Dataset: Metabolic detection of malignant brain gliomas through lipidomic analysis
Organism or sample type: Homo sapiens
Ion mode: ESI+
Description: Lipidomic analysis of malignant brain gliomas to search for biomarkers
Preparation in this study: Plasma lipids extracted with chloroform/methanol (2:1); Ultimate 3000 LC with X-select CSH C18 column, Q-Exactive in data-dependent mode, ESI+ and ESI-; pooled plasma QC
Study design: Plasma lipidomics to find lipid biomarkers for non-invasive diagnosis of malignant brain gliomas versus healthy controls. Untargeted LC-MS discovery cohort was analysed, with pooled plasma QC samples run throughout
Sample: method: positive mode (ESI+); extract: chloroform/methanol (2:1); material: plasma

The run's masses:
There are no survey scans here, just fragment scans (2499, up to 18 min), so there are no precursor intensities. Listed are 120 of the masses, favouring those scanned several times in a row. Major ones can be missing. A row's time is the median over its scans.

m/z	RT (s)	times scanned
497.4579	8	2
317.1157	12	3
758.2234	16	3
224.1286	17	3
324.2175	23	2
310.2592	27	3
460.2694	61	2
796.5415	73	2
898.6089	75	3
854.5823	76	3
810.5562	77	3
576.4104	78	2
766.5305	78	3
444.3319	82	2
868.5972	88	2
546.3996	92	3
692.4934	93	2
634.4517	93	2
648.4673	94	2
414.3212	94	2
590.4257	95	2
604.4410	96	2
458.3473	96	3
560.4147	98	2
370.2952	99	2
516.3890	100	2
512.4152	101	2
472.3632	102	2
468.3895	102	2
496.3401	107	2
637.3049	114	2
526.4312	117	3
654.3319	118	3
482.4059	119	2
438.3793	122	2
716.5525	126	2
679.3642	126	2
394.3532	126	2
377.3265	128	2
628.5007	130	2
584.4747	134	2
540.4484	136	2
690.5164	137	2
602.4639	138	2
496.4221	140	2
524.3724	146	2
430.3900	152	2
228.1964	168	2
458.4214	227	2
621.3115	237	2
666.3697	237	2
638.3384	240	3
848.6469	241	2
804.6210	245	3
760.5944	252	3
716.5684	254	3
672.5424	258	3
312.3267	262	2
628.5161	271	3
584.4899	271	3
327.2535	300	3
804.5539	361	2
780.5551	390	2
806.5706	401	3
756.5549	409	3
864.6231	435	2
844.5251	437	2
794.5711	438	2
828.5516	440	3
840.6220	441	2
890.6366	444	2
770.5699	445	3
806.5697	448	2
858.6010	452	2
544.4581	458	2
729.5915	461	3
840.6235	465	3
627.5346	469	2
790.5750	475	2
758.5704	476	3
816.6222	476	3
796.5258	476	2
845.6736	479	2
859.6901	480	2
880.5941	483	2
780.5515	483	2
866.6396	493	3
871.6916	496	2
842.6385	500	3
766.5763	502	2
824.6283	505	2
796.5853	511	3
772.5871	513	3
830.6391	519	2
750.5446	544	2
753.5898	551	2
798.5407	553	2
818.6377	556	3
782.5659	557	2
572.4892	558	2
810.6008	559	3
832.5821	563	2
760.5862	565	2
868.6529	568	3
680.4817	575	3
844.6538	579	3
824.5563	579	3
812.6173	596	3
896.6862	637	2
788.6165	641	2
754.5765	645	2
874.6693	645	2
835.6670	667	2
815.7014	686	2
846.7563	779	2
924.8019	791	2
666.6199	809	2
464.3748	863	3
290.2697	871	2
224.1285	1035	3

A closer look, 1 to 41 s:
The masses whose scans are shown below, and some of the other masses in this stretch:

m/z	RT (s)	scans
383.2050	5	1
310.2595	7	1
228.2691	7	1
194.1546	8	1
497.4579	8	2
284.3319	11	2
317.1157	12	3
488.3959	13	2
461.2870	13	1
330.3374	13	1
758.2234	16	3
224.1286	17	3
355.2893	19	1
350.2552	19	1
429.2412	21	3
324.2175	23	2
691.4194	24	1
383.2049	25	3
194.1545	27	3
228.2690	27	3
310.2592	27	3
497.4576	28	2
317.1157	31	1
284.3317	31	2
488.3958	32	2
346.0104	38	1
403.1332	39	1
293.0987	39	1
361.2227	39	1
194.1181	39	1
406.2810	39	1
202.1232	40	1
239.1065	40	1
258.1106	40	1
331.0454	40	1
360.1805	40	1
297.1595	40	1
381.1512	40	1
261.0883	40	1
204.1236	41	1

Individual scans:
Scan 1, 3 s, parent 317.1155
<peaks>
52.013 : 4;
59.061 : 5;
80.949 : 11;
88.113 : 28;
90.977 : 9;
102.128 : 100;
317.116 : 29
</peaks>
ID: Low-mass fragments fit 102.128 C6H16N+, 88.113 C5H14N+.

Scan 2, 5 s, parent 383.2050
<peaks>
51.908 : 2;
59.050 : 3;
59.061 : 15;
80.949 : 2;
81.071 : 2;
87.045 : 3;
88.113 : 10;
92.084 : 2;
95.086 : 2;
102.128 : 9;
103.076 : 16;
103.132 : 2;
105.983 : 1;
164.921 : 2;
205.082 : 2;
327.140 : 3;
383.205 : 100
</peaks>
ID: Composition C18H32NaO7+; not identified further. This ion alone may not settle the call.

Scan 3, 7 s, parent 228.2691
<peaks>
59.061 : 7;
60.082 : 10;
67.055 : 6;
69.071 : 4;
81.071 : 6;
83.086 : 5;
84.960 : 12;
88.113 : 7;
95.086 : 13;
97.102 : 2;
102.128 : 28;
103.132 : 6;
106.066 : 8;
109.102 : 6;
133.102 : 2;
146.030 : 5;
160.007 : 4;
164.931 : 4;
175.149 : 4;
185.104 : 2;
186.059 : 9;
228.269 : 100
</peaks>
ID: Composition C15H34N+; not identified further.

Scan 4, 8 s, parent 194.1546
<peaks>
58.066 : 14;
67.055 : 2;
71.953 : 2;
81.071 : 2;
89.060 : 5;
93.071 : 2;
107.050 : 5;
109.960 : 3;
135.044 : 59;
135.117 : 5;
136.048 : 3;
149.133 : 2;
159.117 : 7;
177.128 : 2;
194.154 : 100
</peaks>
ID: Likely formula C12H19NO ([M+H]+, ion C12H20NO+).

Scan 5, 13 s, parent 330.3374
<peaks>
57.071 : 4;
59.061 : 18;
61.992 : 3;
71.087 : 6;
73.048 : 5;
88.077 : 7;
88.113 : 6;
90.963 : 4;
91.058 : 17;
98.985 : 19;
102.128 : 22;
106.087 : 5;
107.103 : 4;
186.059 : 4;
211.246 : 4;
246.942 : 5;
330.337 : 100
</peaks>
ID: Composition C20H44NO2+; not identified further.

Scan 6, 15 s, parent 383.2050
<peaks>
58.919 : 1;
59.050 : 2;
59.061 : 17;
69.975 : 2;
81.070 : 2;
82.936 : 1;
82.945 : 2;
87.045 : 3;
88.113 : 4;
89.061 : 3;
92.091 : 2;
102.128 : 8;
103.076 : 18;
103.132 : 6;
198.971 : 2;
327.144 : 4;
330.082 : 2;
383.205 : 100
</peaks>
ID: Tentatively Tributyl citrate, CCCCOC(=O)CC(O)(CC(=O)OCCCC)C(=O)OCCCC (C18H32O7, [M+Na]+).

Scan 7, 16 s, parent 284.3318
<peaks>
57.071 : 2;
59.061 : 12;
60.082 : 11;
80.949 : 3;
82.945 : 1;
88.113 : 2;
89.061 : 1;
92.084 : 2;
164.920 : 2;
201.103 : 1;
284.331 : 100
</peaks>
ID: Composition C19H42N+; not identified further.

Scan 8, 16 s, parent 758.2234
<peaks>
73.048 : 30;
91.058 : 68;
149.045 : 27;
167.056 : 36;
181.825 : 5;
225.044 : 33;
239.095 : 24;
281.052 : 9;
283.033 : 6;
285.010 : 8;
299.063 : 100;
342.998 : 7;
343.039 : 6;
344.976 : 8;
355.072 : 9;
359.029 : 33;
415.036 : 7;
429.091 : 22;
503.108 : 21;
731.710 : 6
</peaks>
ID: Likely siloxane background ion. Estimated probability 0.95.

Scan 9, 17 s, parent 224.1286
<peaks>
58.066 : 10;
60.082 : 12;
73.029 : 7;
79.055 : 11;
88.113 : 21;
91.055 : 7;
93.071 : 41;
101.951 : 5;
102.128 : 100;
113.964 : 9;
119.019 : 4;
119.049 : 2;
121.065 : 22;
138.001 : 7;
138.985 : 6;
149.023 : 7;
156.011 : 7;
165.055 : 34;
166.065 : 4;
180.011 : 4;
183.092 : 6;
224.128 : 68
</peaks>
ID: Composition C12H18NO3+; not identified further. Estimated probability 1.00.
Annotated peaks:
  58.066 C3H8N+
  60.082 C3H10N+
  73.029 C3H5O2+
  79.055 C6H7+
  88.113 C5H14N+
  91.055 C7H7+
  93.071 C7H9+
  121.065 C8H9O+
  165.055 C9H9O3+
  224.128 C12H18NO3+ precursor

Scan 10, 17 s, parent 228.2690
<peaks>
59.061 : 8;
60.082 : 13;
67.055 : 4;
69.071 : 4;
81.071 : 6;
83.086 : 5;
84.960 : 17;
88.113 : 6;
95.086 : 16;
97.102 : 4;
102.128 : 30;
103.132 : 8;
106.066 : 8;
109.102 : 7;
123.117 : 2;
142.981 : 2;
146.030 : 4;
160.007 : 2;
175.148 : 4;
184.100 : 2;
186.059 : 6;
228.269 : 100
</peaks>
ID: Composition C15H34N+; not identified further.

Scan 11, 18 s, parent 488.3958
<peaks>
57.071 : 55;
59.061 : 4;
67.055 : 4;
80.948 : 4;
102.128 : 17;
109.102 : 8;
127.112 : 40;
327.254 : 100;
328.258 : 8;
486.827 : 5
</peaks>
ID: Ion formula probably C27H54NO6+.
Annotated peaks:
  57.071 C4H9+
  67.055 C5H7+
  109.102 C8H13+
  127.112 C8H15O+
  327.254 C19H35O4+

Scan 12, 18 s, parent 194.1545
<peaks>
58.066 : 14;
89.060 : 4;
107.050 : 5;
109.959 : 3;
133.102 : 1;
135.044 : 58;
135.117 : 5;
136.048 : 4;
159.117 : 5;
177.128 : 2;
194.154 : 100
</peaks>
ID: Likely formula C12H19NO ([M+H]+, ion C12H20NO+).

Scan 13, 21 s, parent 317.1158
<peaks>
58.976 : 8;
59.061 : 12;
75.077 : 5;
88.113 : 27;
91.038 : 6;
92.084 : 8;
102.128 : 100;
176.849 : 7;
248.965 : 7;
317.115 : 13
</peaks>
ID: Low-mass fragments fit 102.128 C6H16N+, 88.113 C5H14N+.

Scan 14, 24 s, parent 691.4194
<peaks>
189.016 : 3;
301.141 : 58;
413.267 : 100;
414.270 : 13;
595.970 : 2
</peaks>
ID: Likely formula C40H60O8 ([M+Na]+, ion C40H60NaO8+). Estimated probability 0.83.
Annotated peaks:
  301.141 C16H22NaO4+
  413.267 C24H38NaO4+

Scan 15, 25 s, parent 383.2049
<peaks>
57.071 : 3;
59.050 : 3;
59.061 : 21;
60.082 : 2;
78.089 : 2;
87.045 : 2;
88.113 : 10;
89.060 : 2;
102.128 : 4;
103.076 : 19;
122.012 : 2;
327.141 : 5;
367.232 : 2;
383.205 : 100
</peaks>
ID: Ion formula probably C18H32NaO7+.

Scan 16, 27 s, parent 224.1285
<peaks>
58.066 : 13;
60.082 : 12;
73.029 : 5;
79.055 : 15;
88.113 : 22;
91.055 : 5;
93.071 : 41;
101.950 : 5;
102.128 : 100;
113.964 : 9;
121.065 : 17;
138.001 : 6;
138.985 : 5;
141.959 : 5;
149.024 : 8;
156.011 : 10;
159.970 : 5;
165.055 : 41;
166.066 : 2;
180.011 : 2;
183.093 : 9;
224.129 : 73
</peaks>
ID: Composition C12H18NO3+; not identified further. Estimated probability 1.00.
Annotated peaks:
  58.066 C3H8N+
  60.082 C3H10N+
  73.029 C3H5O2+
  79.055 C6H7+
  88.113 C5H14N+
  91.055 C7H7+
  93.071 C7H9+
  121.065 C8H9O+
  165.055 C9H9O3+
  224.129 C12H18NO3+ precursor

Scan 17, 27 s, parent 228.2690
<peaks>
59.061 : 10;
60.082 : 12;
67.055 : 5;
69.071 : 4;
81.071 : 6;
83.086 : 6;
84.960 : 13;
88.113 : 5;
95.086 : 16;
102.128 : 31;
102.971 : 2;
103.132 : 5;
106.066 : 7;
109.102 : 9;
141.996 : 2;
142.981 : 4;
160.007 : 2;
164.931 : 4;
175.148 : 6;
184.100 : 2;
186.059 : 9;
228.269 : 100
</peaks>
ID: Composition C15H34N+; not identified further.

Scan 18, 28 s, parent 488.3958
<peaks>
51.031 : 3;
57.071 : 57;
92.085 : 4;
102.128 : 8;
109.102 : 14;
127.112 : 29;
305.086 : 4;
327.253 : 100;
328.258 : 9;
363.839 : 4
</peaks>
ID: Ion formula probably C27H54NO6+.
Annotated peaks:
  57.071 C4H9+
  109.102 C8H13+
  127.112 C8H15O+
  327.253 C19H35O4+

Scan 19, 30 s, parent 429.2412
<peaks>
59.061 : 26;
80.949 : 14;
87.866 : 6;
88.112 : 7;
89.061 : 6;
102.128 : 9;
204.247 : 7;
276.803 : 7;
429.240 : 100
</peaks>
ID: Low-mass fragments fit 102.128 C6H16N+, 89.061 C4H9O2+, 88.112 C5H14N+, 59.061 C2H7N2+. Possible markers: 89.061 (polyethylene glycol unit).

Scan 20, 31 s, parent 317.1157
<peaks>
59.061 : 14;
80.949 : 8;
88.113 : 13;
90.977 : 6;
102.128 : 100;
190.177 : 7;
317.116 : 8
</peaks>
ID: Low-mass fragments fit 102.128 C6H16N+, 88.113 C5H14N+, 59.061 C2H7N2+.

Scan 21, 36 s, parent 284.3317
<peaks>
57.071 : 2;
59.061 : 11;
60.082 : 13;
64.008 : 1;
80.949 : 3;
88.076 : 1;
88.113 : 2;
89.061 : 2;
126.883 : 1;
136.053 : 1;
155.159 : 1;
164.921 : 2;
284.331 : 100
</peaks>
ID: Tentatively cetrimonium, CCCCCCCCCCCCCCCC[N+](C)(C)C or a related isomer (C19H42N, [M]+).

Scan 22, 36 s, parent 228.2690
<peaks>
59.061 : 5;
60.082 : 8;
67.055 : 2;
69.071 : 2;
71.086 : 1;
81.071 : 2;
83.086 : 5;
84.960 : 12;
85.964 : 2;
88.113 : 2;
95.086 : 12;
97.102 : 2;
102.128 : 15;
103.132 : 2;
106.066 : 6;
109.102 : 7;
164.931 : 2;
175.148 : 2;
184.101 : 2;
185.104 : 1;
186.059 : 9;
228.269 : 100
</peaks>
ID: Composition C15H34N+; not identified further.

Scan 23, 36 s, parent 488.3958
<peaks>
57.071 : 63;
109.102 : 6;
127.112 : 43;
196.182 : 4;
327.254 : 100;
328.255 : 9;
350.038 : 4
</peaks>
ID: Ion formula probably C27H54NO6+.
Annotated peaks:
  57.071 C4H9+
  109.102 C8H13+
  127.112 C8H15O+
  327.254 C19H35O4+

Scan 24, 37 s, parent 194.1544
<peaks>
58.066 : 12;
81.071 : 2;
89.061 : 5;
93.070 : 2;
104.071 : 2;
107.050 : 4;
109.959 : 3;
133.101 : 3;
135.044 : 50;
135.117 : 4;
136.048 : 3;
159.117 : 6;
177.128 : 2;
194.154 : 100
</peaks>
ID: Likely formula C12H19NO ([M+H]+, ion C12H20NO+).

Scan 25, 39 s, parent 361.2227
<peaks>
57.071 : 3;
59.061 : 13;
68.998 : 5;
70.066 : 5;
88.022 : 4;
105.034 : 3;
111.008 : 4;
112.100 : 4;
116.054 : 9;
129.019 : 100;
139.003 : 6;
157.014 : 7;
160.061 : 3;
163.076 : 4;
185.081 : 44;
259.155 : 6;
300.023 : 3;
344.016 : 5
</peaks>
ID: [M+H]+ of C18H32O7; probably Tributyl citrate, CCCCOC(=O)CC(O)(CC(=O)OCCCC)C(=O)OCCCC or a near isomer. Estimated probability 0.88.
Annotated peaks:
  68.998 C3HO2+
  111.008 C5H3O3+
  129.019 C5H5O4+
  157.014 C6H5O5+
  185.081 C9H13O4+
  259.155 C13H23O5+
Candidates for C18H32O7 [M+H]+, with the chance of each:
  Tributyl citrate, CCCCOC(=O)CC(O)(CC(=O)OCCCC)C(=O)OCCCC, p=0.39
  tris(2-methylpropyl) 2-hydroxypropane-1,2,3-tricarboxylate, CC(C)COC(=O)CC(O)(CC(=O)OCC(C)C)C(=O)OCC(C)C, p=0.05
  not listed, p=0.56

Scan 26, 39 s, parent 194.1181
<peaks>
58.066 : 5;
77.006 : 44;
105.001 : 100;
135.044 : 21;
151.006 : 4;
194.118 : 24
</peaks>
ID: Ion formula probably C11H16NO2+. Much of the strong signal is not assigned to this ion.

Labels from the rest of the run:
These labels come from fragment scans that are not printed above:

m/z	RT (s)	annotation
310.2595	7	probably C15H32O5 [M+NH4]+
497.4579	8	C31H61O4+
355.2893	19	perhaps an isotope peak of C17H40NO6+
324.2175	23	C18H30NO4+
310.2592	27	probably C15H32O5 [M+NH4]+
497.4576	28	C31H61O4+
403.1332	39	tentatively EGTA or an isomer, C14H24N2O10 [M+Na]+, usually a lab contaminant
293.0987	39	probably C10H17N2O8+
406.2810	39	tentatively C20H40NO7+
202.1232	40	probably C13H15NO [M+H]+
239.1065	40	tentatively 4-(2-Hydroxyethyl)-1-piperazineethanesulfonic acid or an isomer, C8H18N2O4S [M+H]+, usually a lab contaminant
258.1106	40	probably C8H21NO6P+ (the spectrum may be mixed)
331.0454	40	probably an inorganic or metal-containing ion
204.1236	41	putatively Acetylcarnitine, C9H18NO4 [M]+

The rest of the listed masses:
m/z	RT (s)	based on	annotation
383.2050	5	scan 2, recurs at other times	probably C18H32NaO7+ (perhaps background, or a peak's tail)
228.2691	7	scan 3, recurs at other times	probably C15H34N+ (perhaps background, or a peak's tail)
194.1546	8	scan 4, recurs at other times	probably C12H19NO [M+H]+ (perhaps background, or a peak's tail)
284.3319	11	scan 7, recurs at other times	probably C19H42N+ (perhaps background, or a peak's tail)
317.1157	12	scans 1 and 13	not assigned
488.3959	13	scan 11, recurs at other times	tentatively C27H54NO6+ (perhaps background, or a peak's tail)
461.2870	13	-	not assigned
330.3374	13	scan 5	probably C20H44NO2+
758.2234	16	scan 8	probably a siloxane background ion
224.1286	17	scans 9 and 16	C12H18NO3+
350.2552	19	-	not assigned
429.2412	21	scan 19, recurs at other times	not assigned (perhaps background, or a peak's tail)
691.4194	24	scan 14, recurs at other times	probably C40H60O8 [M+Na]+ (perhaps background, or a peak's tail)
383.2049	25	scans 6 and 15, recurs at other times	tentatively Tributyl citrate, C18H32O7 [M+Na]+, usually a lab contaminant (perhaps background, or a peak's tail)
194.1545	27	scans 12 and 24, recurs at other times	probably C12H19NO [M+H]+ (perhaps background, or a peak's tail)
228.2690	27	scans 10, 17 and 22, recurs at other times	probably C15H34N+ (perhaps background, or a peak's tail)
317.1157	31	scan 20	not assigned
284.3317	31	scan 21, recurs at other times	tentatively cetrimonium or an isomer, C19H42N [M]+, usually a lab contaminant (perhaps background, or a peak's tail)
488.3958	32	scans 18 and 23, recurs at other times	tentatively C27H54NO6+ (perhaps background, or a peak's tail)
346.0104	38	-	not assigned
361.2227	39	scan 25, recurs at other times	likely Tributyl citrate or an isomer, C18H32O7 [M+H]+, usually a lab contaminant (perhaps background, or a peak's tail)
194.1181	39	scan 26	tentatively C11H16NO2+ (the spectrum may be mixed)
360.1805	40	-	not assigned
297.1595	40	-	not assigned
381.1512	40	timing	probably [M+H]+ of the molecule that gives 403.1332 (tentatively EGTA or an isomer), usually a lab contaminant
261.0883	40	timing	probably [M+Na]+ of the molecule that gives 239.1065 (C8H18N2O4S), usually a lab contaminant

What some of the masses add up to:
- At 39 s, 2 masses probably come from one molecule, tentatively EGTA or an isomer (C14H24N2O10), usually a lab contaminant: 403.1332 [M+Na]+ and 381.1512 [M+H]+.
- At 40 s, 2 masses probably come from one molecule, tentatively 4-(2-Hydroxyethyl)-1-piperazineethanesulfonic acid or an isomer (C8H18N2O4S), usually a lab contaminant: 239.1065 [M+H]+ and 261.0883 [M+Na]+.